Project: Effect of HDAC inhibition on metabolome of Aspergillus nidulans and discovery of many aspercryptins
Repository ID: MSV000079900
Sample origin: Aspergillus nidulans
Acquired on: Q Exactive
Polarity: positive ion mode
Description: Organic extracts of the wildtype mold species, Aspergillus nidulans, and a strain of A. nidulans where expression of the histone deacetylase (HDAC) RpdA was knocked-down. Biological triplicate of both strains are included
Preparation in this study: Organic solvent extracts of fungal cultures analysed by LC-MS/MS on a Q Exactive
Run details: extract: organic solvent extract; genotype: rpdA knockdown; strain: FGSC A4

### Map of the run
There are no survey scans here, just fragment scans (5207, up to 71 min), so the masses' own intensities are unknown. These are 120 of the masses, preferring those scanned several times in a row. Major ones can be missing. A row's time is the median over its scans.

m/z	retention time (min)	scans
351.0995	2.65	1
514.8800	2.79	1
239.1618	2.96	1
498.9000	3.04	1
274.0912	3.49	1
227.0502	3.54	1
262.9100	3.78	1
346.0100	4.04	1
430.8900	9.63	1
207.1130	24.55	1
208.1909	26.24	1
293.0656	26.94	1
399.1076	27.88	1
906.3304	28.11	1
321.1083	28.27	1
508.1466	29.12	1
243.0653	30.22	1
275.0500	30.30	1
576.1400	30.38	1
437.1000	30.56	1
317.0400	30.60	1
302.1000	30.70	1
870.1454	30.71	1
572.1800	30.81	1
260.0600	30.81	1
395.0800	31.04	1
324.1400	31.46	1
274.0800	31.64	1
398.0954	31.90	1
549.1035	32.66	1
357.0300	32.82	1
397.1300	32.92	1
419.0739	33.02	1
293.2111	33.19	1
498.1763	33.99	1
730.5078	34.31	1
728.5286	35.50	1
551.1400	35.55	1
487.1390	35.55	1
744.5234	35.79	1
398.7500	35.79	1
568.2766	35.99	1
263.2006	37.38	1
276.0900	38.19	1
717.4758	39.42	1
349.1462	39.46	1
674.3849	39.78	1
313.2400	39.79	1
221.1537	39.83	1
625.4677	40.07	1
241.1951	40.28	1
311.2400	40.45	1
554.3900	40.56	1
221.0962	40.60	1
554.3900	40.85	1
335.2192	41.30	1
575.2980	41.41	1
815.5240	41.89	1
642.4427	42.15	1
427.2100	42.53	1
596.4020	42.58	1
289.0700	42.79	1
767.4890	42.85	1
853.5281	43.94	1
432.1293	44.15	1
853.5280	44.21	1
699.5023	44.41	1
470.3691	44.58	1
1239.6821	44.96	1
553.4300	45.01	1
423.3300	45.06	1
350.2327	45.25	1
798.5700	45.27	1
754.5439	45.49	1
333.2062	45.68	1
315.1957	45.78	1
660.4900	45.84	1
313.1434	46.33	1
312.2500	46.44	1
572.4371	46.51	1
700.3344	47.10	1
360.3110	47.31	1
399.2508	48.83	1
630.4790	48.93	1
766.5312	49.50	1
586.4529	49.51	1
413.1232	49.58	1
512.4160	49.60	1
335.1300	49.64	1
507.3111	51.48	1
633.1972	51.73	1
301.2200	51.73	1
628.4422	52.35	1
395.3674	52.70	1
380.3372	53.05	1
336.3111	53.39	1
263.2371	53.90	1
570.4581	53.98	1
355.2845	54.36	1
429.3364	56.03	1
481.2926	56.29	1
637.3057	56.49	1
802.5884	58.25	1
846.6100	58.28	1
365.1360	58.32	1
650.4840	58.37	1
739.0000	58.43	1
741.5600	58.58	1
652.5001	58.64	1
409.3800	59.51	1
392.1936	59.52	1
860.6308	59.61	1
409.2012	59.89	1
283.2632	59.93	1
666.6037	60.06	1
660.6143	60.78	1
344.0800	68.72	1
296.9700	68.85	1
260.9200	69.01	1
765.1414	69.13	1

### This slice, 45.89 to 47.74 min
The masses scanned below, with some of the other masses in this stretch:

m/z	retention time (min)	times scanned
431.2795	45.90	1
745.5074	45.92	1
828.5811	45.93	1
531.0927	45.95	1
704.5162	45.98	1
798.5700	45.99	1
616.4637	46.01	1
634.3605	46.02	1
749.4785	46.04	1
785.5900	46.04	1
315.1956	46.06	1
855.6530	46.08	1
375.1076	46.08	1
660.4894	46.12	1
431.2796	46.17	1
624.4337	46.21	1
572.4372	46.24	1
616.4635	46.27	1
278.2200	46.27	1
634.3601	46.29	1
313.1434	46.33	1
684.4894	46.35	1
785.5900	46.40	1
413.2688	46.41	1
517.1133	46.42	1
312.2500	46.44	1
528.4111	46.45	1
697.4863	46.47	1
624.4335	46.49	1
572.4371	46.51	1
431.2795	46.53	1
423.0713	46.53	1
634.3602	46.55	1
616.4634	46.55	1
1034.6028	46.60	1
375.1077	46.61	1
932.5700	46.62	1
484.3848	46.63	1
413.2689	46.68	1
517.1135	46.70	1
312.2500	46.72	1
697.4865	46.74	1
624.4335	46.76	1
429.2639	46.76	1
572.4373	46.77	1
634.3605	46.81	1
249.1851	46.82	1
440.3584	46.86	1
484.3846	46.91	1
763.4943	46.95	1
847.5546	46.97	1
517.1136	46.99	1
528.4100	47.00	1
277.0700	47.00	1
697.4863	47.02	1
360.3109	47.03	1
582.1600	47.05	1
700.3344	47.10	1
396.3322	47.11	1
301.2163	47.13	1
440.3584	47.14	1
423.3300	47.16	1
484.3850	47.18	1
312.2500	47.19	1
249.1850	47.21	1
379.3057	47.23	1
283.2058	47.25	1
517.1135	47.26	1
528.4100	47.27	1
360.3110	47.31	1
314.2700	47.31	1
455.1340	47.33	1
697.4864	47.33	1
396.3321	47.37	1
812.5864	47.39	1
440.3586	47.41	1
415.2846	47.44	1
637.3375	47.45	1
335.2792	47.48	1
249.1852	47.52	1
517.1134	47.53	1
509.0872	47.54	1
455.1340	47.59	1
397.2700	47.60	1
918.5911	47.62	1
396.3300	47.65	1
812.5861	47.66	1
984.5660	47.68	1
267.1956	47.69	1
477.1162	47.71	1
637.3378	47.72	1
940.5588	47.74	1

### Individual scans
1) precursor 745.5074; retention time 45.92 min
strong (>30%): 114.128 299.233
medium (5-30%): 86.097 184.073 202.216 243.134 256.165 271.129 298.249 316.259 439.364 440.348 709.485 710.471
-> C36H69N6O10+; most likely C36H68N6O10 as [M+H]+. No structure assigned. Likely class: Carboxylic acids and derivatives.
Fragment ions:
- 86.097 = C5H12N+
- 114.128 = C7H16N+
- 202.216 = C12H28NO+
- 243.134 = C11H19N2O4+
- 256.165 = C12H22N3O3+
- 271.129 = C12H19N2O5+
- 298.249 = C16H32N3O2+
- 299.233 = C16H31N2O3+
- 316.259 = C16H34N3O3+
- 439.364 = C24H47N4O3+
- 709.485 = C36H65N6O8+ (loss of 2 H2O)
- 710.471 = C36H64N5O9+ (loss of H2O + NH3)

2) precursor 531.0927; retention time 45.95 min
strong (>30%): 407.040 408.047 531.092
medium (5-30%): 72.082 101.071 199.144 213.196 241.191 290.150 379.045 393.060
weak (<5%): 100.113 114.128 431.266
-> Small ions: 101.071 C4H9N2O+, 72.082 C4H10N+. Formula: undetermined. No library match.

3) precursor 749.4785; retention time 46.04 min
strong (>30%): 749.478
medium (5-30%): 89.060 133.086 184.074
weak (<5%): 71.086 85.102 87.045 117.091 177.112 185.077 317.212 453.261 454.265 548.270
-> Small ions: 117.091 C6H13O2+, 89.060 C4H9O2+, 87.045 C4H7O2+, 85.102 C6H13+, 71.086 C5H11+. Formula: undetermined. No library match.

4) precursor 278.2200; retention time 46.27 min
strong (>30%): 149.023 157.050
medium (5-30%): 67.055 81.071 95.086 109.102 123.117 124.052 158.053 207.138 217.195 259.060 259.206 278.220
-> Ion formula probably C18H29O2+. The selected precursor is its M+1 isotope peak.

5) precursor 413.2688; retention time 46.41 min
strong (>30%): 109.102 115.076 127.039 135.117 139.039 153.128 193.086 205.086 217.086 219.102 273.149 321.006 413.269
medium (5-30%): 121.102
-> The ion is C26H37O4+.
Fragment ions:
- 109.102 = C8H13+
- 115.076 = C6H11O2+
- 121.102 = C9H13+
- 127.039 = C6H7O3+
- 135.117 = C10H15+
- 139.039 = C7H7O3+
- 153.128 = C10H17O+
- 193.086 = C11H13O3+
- 205.086 = C12H13O3+
- 217.086 = C13H13O3+
- 219.102 = C13H15O3+
- 273.149 = C17H21O3+
- 413.269 = C26H37O4+ precursor

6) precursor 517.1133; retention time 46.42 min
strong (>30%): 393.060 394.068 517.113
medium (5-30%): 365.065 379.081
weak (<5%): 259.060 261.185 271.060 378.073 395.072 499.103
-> C28H21O10+; most likely C28H20O10 as [M+H]+. No structure assigned.
Fragment ions:
- 365.065 = C20H13O7+
- 379.081 = C21H15O7+
- 393.060 = C21H13O8+
- 394.068 = C21H14O8+•
- 517.113 = C28H21O10+ precursor

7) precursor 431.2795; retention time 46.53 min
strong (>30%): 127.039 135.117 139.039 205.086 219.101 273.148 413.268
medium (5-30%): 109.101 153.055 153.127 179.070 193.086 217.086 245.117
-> The ion is C26H39O5+.
Fragment ions:
- 109.101 = C8H13+
- 127.039 = C6H7O3+
- 135.117 = C10H15+
- 139.039 = C7H7O3+
- 153.055 = C8H9O3+
- 153.127 = C10H17O+
- 179.070 = C10H11O3+
- 193.086 = C11H13O3+
- 205.086 = C12H13O3+
- 217.086 = C13H13O3+
- 219.101 = C13H15O3+
- 245.117 = C15H17O3+
- 273.148 = C17H21O3+
- 413.268 = C26H37O4+ (loss of H2O)

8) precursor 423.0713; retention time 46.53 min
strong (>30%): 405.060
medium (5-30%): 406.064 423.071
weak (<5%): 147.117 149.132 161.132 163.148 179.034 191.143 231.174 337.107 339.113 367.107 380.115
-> Mass differences fit H2O to 405.060. Candidate ion formulas, none certain: C14H19N2O11S+ 0.37. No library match.

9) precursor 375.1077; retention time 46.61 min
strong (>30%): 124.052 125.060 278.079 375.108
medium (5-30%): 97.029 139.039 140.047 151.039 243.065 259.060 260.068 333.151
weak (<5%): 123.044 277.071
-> C19H19O8+; most likely C19H18O8 as [M+H]+. No structure assigned. Likely class: Benzene and substituted derivatives.
Fragment ions:
- 97.029 = C5H5O2+
- 123.044 = C7H7O2+
- 124.052 = C7H8O2+•
- 125.060 = C7H9O2+
- 139.039 = C7H7O3+
- 140.047 = C7H8O3+•
- 151.039 = C8H7O3+
- 243.065 = C14H11O4+
- 259.060 = C14H11O5+
- 260.068 = C14H12O5+•
- 277.071 = C14H13O6+ (loss of C5H6O2)
- 278.079 = C14H14O6+•
- 375.108 = C19H19O8+ precursor

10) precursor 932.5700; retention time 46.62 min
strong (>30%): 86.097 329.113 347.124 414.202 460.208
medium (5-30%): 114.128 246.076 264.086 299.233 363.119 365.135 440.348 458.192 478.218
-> Small ions: 114.128 C7H16N+, 86.097 C5H12N+. Formula: undetermined. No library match.

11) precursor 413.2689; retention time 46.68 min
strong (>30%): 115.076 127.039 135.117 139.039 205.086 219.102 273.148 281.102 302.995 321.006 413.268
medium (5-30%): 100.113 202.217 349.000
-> The ion is C26H37O4+.
Fragment ions:
- 115.076 = C6H11O2+
- 127.039 = C6H7O3+
- 135.117 = C10H15+
- 139.039 = C7H7O3+
- 205.086 = C12H13O3+
- 219.102 = C13H15O3+
- 273.148 = C17H21O3+
- 413.268 = C26H37O4+ precursor

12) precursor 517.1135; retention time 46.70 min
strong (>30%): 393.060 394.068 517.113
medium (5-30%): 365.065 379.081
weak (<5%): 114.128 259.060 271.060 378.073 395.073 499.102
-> C28H21O10+; most likely C28H20O10 as [M+H]+. No structure assigned.
Fragment ions:
- 365.065 = C20H13O7+
- 379.081 = C21H15O7+
- 393.060 = C21H13O8+
- 394.068 = C21H14O8+•
- 517.113 = C28H21O10+ precursor

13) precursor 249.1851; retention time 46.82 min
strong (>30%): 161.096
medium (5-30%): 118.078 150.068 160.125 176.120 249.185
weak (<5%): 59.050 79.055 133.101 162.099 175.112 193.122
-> The ion is C16H25O2+.
Fragment ions:
- 118.078 = C9H10+•
- 150.068 = C9H10O2+•
- 160.125 = C12H16+•
- 161.096 = C11H13O+ (loss of C5H12O)
- 176.120 = C12H16O+•
- 249.185 = C16H25O2+ precursor

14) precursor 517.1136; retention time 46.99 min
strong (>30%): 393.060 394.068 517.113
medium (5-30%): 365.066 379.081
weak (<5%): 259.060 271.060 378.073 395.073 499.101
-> C28H21O10+; most likely C28H20O10 as [M+H]+. No structure assigned.
Fragment ions:
- 365.066 = C20H13O7+
- 379.081 = C21H15O7+
- 393.060 = C21H13O8+
- 394.068 = C21H14O8+•
- 517.113 = C28H21O10+ precursor

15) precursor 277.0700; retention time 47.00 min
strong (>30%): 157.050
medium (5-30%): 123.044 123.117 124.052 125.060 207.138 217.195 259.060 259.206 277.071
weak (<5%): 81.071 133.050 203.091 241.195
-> C14H13O6+ fits the precursor's mass; [M+H]+ of C14H12O6. Structure not assigned.
Fragment ions:
- 123.044 = C7H7O2+
- 125.060 = C7H9O2+
- 157.050 = C7H9O4+
- 259.060 = C14H11O5+ (loss of H2O)
- 277.071 = C14H13O6+ precursor

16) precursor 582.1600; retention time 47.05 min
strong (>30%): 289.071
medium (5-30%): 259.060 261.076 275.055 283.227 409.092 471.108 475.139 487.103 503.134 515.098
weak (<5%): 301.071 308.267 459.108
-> Candidate ion formulas, none certain: C22H33NO15P+ 0.11. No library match.

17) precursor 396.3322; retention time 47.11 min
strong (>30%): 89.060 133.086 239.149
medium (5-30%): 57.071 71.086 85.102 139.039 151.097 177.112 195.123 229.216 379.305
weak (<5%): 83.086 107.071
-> C20H46NO6+; most likely C20H42O6 as [M+NH4]+. No structure assigned.
Fragment ions:
- 57.071 = C4H9+
- 71.086 = C5H11+
- 85.102 = C6H13+
- 89.060 = C4H9O2+
- 107.071 = C4H11O3+
- 133.086 = C6H13O3+
- 151.097 = C6H15O4+
- 177.112 = C8H17O4+
- 195.123 = C8H19O5+
- 239.149 = C10H23O6+
- 379.305 = C20H43O6+ (loss of NH3)
Structure candidates for C20H42O6 [M+NH4]+, most likely first:
- 2-[2-[2-[2-(2-decoxyethoxy)ethoxy]ethoxy]ethoxy]ethanol, CCCCCCCCCCOCCOCCOCCOCCOCCO, p=0.52
- CCCCC(C)CCCCOCCOCCOCCOCCOCCO, p=0.06
- CCCCCCC(C)CCOCCOCCOCCOCCOCCO, p=0.05
- CC(C)CCCCCCCOCCOCCOCCOCCOCCO, p=0.04
- CCCCCC(C)CCCOCCOCCOCCOCCOCCO, p=0.04
- none of these, p=0.29

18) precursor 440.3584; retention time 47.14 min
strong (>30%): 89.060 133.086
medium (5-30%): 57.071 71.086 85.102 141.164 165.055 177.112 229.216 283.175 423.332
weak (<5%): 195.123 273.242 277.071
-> C22H50NO7+; most likely C22H46O7 as [M+NH4]+. No structure assigned.
Fragment ions:
- 57.071 = C4H9+
- 71.086 = C5H11+
- 85.102 = C6H13+
- 89.060 = C4H9O2+
- 133.086 = C6H13O3+
- 141.164 = C10H21+
- 177.112 = C8H17O4+
- 195.123 = C8H19O5+
- 229.216 = C14H29O2+
- 283.175 = C12H27O7+
- 423.332 = C22H47O7+ (loss of NH3)
Structure candidates for C22H46O7 [M+NH4]+, most likely first:
- CCCCCCCCCCOCCOCCOCCOCCOCCOCCO, p=0.45
- CC(C)CCCCCCCOCCOCCOCCOCCOCCOCCO, p=0.06
- none of these, p=0.49

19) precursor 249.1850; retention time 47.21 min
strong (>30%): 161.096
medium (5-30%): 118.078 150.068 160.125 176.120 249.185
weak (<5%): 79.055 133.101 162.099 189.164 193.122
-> The ion is C16H25O2+.
Fragment ions:
- 118.078 = C9H10+•
- 150.068 = C9H10O2+•
- 161.096 = C11H13O+ (loss of C5H12O)
- 176.120 = C12H16O+•
- 249.185 = C16H25O2+ precursor

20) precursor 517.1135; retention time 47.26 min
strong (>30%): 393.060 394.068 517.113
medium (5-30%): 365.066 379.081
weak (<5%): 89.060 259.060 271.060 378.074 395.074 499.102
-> C28H21O10+; most likely C28H20O10 as [M+H]+. No structure assigned.
Fragment ions:
- 365.066 = C20H13O7+
- 379.081 = C21H15O7+
- 393.060 = C21H13O8+
- 394.068 = C21H14O8+•
- 517.113 = C28H21O10+ precursor

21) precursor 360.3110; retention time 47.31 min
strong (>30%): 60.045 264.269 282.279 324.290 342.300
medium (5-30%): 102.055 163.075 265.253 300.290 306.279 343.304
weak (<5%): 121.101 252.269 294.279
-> Cer 20:0;O3, C20H41NO4, [M+H]+ (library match).
Fragment ions:
- 60.045 = C2H6NO+
- 102.055 = C4H8NO2+
- 121.101 = C9H13+
- 252.269 = C17H34N+
- 264.269 = C18H34N+
- 265.253 = C18H33O+
- 282.279 = C18H36NO+ (loss of C2H6O3)
- 294.279 = C19H36NO+
- 300.290 = C18H38NO2+ (loss of C2H4O2)
- 306.279 = C20H36NO+ (loss of 3 H2O)
- 324.290 = C20H38NO2+ (loss of 2 H2O)
- 342.300 = C20H40NO3+ (loss of H2O)

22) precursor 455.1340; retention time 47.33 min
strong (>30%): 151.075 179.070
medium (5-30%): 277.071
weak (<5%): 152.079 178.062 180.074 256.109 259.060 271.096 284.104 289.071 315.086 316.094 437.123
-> The ion is C24H23O9+.
Fragment ions:
- 151.075 = C9H11O2+
- 179.070 = C10H11O3+
- 277.071 = C14H13O6+
- 437.123 = C24H21O8+ (loss of H2O)

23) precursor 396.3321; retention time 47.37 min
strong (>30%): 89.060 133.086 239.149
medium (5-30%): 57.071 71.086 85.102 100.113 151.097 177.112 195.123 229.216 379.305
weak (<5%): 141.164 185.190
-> C20H46NO6+; most likely C20H42O6 as [M+NH4]+. No structure assigned.
Fragment ions:
- 57.071 = C4H9+
- 71.086 = C5H11+
- 85.102 = C6H13+
- 89.060 = C4H9O2+
- 133.086 = C6H13O3+
- 141.164 = C10H21+
- 151.097 = C6H15O4+
- 177.112 = C8H17O4+
- 195.123 = C8H19O5+
- 239.149 = C10H23O6+
- 379.305 = C20H43O6+ (loss of NH3)
Structure candidates for C20H42O6 [M+NH4]+, most likely first:
- 2-[2-[2-[2-(2-decoxyethoxy)ethoxy]ethoxy]ethoxy]ethanol, CCCCCCCCCCOCCOCCOCCOCCOCCO, p=0.52
- CCCCC(C)CCCCOCCOCCOCCOCCOCCO, p=0.06
- CCCCCCC(C)CCOCCOCCOCCOCCOCCO, p=0.05
- CC(C)CCCCCCCOCCOCCOCCOCCOCCO, p=0.04
- CCCCCC(C)CCCOCCOCCOCCOCCOCCO, p=0.04
- none of these, p=0.29

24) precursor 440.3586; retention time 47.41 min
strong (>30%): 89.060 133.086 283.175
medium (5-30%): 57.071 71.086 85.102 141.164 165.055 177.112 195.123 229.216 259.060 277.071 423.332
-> C22H50NO7+; most likely C22H46O7 as [M+NH4]+. No structure assigned.
Fragment ions:
- 57.071 = C4H9+
- 71.086 = C5H11+
- 85.102 = C6H13+
- 89.060 = C4H9O2+
- 133.086 = C6H13O3+
- 141.164 = C10H21+
- 177.112 = C8H17O4+
- 195.123 = C8H19O5+
- 229.216 = C14H29O2+
- 283.175 = C12H27O7+
- 423.332 = C22H47O7+ (loss of NH3)
Structure candidates for C22H46O7 [M+NH4]+, most likely first:
- CCCCCCCCCCOCCOCCOCCOCCOCCOCCO, p=0.53
- CC(C)CCCCCCCOCCOCCOCCOCCOCCOCCO, p=0.06
- none of these, p=0.41

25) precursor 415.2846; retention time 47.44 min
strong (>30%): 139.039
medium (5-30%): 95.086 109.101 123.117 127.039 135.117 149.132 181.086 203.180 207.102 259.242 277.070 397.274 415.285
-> The ion is C26H39O4+.
Fragment ions:
- 95.086 = C7H11+
- 109.101 = C8H13+
- 123.117 = C9H15+
- 127.039 = C6H7O3+
- 135.117 = C10H15+
- 139.039 = C7H7O3+
- 149.132 = C11H17+
- 181.086 = C10H13O3+
- 203.180 = C15H23+
- 207.102 = C12H15O3+
- 259.242 = C19H31+
- 397.274 = C26H37O3+ (loss of H2O)
- 415.285 = C26H39O4+ precursor

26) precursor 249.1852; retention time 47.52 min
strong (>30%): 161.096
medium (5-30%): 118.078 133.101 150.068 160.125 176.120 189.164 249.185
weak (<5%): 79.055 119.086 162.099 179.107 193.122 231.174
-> Ion formula probably C16H25O2+.
Fragment ions:
- 118.078 = C9H10+•
- 133.101 = C10H13+
- 150.068 = C9H10O2+•
- 160.125 = C12H16+•
- 161.096 = C11H13O+ (loss of C5H12O)
- 176.120 = C12H16O+•
- 189.164 = C14H21+ (loss of C2H4O2)
- 249.185 = C16H25O2+ precursor

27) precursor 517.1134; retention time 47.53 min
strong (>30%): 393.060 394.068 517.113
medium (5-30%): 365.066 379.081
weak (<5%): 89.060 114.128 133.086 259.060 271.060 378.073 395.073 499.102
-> C28H21O10+; most likely C28H20O10 as [M+H]+. No structure assigned.
Fragment ions:
- 365.066 = C20H13O7+
- 379.081 = C21H15O7+
- 393.060 = C21H13O8+
- 394.068 = C21H14O8+•
- 517.113 = C28H21O10+ precursor

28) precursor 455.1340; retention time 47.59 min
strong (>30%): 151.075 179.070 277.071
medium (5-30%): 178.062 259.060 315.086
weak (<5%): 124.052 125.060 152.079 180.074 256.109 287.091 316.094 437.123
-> The ion is C24H23O9+.
Fragment ions:
- 151.075 = C9H11O2+
- 179.070 = C10H11O3+
- 259.060 = C14H11O5+
- 277.071 = C14H13O6+
- 315.086 = C17H15O6+
- 437.123 = C24H21O8+ (loss of H2O)

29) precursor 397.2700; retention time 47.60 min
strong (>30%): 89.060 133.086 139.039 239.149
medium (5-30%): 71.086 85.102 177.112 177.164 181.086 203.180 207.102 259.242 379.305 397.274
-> Small ions: 89.060 C4H9O2+, 85.102 C6H13+, 71.086 C5H11+. Candidate ion formulas, none certain: C19H42O6P+ 0.12. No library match.

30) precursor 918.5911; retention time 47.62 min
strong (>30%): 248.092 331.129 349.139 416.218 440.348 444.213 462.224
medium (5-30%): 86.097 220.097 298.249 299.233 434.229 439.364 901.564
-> Small ions: 86.097 C5H12N+. Formula: undetermined. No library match.

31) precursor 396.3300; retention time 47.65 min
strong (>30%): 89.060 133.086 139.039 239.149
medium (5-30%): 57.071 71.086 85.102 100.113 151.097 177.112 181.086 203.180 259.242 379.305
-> [M+NH4]+ of C20H42O6; a weak lead is 2-[2-[2-[2-(2-decoxyethoxy)ethoxy]ethoxy]ethoxy]ethanol, CCCCCCCCCCOCCOCCOCCOCCOCCO or something close to it.
Fragment ions:
- 57.071 = C4H9+
- 71.086 = C5H11+
- 85.102 = C6H13+
- 89.060 = C4H9O2+
- 133.086 = C6H13O3+
- 151.097 = C6H15O4+
- 177.112 = C8H17O4+
- 203.180 = C15H23+
- 239.149 = C10H23O6+
- 379.305 = C20H43O6+ (loss of NH3)

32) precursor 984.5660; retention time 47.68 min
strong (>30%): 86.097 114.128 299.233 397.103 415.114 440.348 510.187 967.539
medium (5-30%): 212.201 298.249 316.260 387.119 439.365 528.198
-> Mass differences fit NH3 to 967.539. Small ions: 114.128 C7H16N+, 86.097 C5H12N+. Formula: undetermined. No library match.

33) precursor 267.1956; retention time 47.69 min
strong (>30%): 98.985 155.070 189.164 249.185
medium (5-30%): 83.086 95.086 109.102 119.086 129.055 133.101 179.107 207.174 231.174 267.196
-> The ion is C16H27O3+.
Fragment ions:
- 83.086 = C6H11+
- 95.086 = C7H11+
- 109.102 = C8H13+
- 119.086 = C9H11+
- 129.055 = C6H9O3+
- 133.101 = C10H13+
- 155.070 = C8H11O3+
- 179.107 = C11H15O2+ (loss of C5H12O)
- 189.164 = C14H21+ (loss of C2H6O3)
- 207.174 = C14H23O+ (loss of C2H4O2)
- 231.174 = C16H23O+ (loss of 2 H2O)
- 249.185 = C16H25O2+ (loss of H2O)
- 267.196 = C16H27O3+ precursor

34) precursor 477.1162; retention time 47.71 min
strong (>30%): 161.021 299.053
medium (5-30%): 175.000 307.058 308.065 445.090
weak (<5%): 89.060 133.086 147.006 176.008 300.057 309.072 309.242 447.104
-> Ion formula probably C24H22NaO9+. Another ion of the same compound would help confirm this.
Fragment ions:
- 161.021 = C7H6NaO3+
- 175.000 = C7H4NaO4+
- 299.053 = C14H12NaO6+
- 307.058 = C16H12NaO5+
- 308.065 = C16H13NaO5+•
- 445.090 = C23H18NaO8+ (loss of CH4O)

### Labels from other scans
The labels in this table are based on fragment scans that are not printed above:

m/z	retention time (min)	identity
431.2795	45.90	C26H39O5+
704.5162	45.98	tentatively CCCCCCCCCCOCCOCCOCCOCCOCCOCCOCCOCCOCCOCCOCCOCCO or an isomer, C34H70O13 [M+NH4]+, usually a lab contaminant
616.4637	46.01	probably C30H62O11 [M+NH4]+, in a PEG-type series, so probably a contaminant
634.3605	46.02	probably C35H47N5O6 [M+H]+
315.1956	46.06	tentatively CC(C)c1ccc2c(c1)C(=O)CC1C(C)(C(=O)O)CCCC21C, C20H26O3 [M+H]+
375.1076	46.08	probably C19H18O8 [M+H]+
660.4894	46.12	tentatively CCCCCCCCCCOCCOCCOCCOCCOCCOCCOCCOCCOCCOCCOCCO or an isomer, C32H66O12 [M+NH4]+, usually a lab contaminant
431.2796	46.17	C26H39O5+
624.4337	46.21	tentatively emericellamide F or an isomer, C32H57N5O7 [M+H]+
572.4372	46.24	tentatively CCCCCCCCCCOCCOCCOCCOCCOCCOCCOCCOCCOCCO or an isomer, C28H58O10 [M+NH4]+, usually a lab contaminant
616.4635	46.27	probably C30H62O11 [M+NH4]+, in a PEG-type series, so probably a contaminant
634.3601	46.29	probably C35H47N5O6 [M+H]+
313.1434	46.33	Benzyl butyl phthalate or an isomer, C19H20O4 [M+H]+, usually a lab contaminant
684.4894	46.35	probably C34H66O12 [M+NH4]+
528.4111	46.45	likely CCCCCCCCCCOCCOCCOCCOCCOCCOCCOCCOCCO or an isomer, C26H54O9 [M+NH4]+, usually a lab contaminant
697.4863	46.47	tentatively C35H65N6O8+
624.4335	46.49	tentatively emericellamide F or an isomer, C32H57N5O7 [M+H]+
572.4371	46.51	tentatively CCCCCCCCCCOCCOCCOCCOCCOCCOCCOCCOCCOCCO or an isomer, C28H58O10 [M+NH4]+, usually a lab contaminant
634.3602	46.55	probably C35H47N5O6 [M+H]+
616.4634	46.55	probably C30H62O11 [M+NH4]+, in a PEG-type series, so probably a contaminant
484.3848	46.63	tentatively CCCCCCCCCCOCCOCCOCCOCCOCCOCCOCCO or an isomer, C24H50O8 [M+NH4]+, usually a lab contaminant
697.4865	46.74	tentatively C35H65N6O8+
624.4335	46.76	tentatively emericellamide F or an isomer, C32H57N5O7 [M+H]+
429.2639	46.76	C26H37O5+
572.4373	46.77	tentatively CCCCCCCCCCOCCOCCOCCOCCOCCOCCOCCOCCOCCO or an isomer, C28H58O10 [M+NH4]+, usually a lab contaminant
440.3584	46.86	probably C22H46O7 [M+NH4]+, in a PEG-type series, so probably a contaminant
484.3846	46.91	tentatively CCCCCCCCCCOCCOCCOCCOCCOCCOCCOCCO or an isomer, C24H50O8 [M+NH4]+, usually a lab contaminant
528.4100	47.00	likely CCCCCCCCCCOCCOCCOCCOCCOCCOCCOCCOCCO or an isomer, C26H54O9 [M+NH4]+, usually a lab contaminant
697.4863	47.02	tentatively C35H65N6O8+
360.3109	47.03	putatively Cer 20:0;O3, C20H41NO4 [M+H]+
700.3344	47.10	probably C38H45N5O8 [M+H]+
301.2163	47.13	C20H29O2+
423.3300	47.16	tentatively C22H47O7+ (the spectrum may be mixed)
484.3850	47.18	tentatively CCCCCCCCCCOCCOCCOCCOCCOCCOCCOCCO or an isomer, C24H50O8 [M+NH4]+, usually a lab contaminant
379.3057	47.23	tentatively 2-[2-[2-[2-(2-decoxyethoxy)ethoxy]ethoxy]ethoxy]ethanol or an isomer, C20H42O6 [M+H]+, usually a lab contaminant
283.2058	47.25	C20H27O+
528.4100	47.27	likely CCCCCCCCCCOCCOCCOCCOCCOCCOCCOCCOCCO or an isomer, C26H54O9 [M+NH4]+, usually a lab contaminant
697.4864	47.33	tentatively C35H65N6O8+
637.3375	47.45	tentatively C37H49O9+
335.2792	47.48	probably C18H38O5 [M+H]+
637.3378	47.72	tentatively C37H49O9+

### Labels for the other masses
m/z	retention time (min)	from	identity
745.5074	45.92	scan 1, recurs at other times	probably C36H68N6O10 [M+H]+ (perhaps background, or a peak's tail)
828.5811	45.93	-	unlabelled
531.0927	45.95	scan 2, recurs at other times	unlabelled (perhaps background, or a peak's tail)
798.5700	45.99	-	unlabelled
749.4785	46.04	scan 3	unlabelled
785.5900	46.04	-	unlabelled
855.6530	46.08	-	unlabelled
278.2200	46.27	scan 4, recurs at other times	perhaps an isotope peak of C18H29O2+ (perhaps background, or a peak's tail)
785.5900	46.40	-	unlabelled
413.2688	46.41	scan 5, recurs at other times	C26H37O4+ (perhaps background, or a peak's tail)
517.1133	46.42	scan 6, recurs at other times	probably C28H20O10 [M+H]+ (perhaps background, or a peak's tail)
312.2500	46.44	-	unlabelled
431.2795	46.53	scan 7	C26H39O5+
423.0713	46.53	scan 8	unlabelled
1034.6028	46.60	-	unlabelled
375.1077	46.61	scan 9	probably C19H18O8 [M+H]+
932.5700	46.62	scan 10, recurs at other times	unlabelled (perhaps background, or a peak's tail)
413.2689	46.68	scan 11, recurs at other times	C26H37O4+ (perhaps background, or a peak's tail)
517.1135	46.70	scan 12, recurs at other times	probably C28H20O10 [M+H]+ (perhaps background, or a peak's tail)
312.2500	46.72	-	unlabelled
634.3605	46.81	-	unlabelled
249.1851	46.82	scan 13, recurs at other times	C16H25O2+ (perhaps background, or a peak's tail)
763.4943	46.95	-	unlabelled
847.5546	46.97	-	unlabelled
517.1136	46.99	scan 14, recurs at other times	probably C28H20O10 [M+H]+ (perhaps background, or a peak's tail)
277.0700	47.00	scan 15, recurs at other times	probably C14H12O6 [M+H]+ (perhaps background, or a peak's tail)
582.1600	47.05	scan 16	unlabelled
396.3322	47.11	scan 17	probably C20H42O6 [M+NH4]+, in a PEG-type series, so probably a contaminant
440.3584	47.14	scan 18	probably C22H46O7 [M+NH4]+, in a PEG-type series, so probably a contaminant
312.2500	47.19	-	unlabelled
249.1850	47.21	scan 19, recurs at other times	C16H25O2+ (perhaps background, or a peak's tail)
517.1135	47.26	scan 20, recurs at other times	probably C28H20O10 [M+H]+ (perhaps background, or a peak's tail)
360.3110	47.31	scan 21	putatively Cer 20:0;O3, C20H41NO4 [M+H]+
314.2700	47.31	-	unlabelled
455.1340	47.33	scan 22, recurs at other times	C24H23O9+ (perhaps background, or a peak's tail)
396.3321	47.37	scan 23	probably C20H42O6 [M+NH4]+, in a PEG-type series, so probably a contaminant
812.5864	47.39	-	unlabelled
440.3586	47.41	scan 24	probably C22H46O7 [M+NH4]+, in a PEG-type series, so probably a contaminant
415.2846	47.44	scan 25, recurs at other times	C26H39O4+ (perhaps background, or a peak's tail)
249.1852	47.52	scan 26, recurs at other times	tentatively C16H25O2+ (perhaps background, or a peak's tail)
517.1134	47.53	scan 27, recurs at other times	probably C28H20O10 [M+H]+ (perhaps background, or a peak's tail)
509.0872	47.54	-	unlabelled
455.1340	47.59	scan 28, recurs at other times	C24H23O9+ (perhaps background, or a peak's tail)
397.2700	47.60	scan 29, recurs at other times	unlabelled (perhaps background, or a peak's tail)
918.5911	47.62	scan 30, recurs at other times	unlabelled (perhaps background, or a peak's tail)
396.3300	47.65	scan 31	tentatively 2-[2-[2-[2-(2-decoxyethoxy)ethoxy]ethoxy]ethoxy]ethanol or an isomer, C20H42O6 [M+NH4]+, usually a lab contaminant
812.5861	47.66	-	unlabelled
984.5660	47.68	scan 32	unlabelled
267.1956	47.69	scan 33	C16H27O3+
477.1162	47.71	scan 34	tentatively C24H22NaO9+
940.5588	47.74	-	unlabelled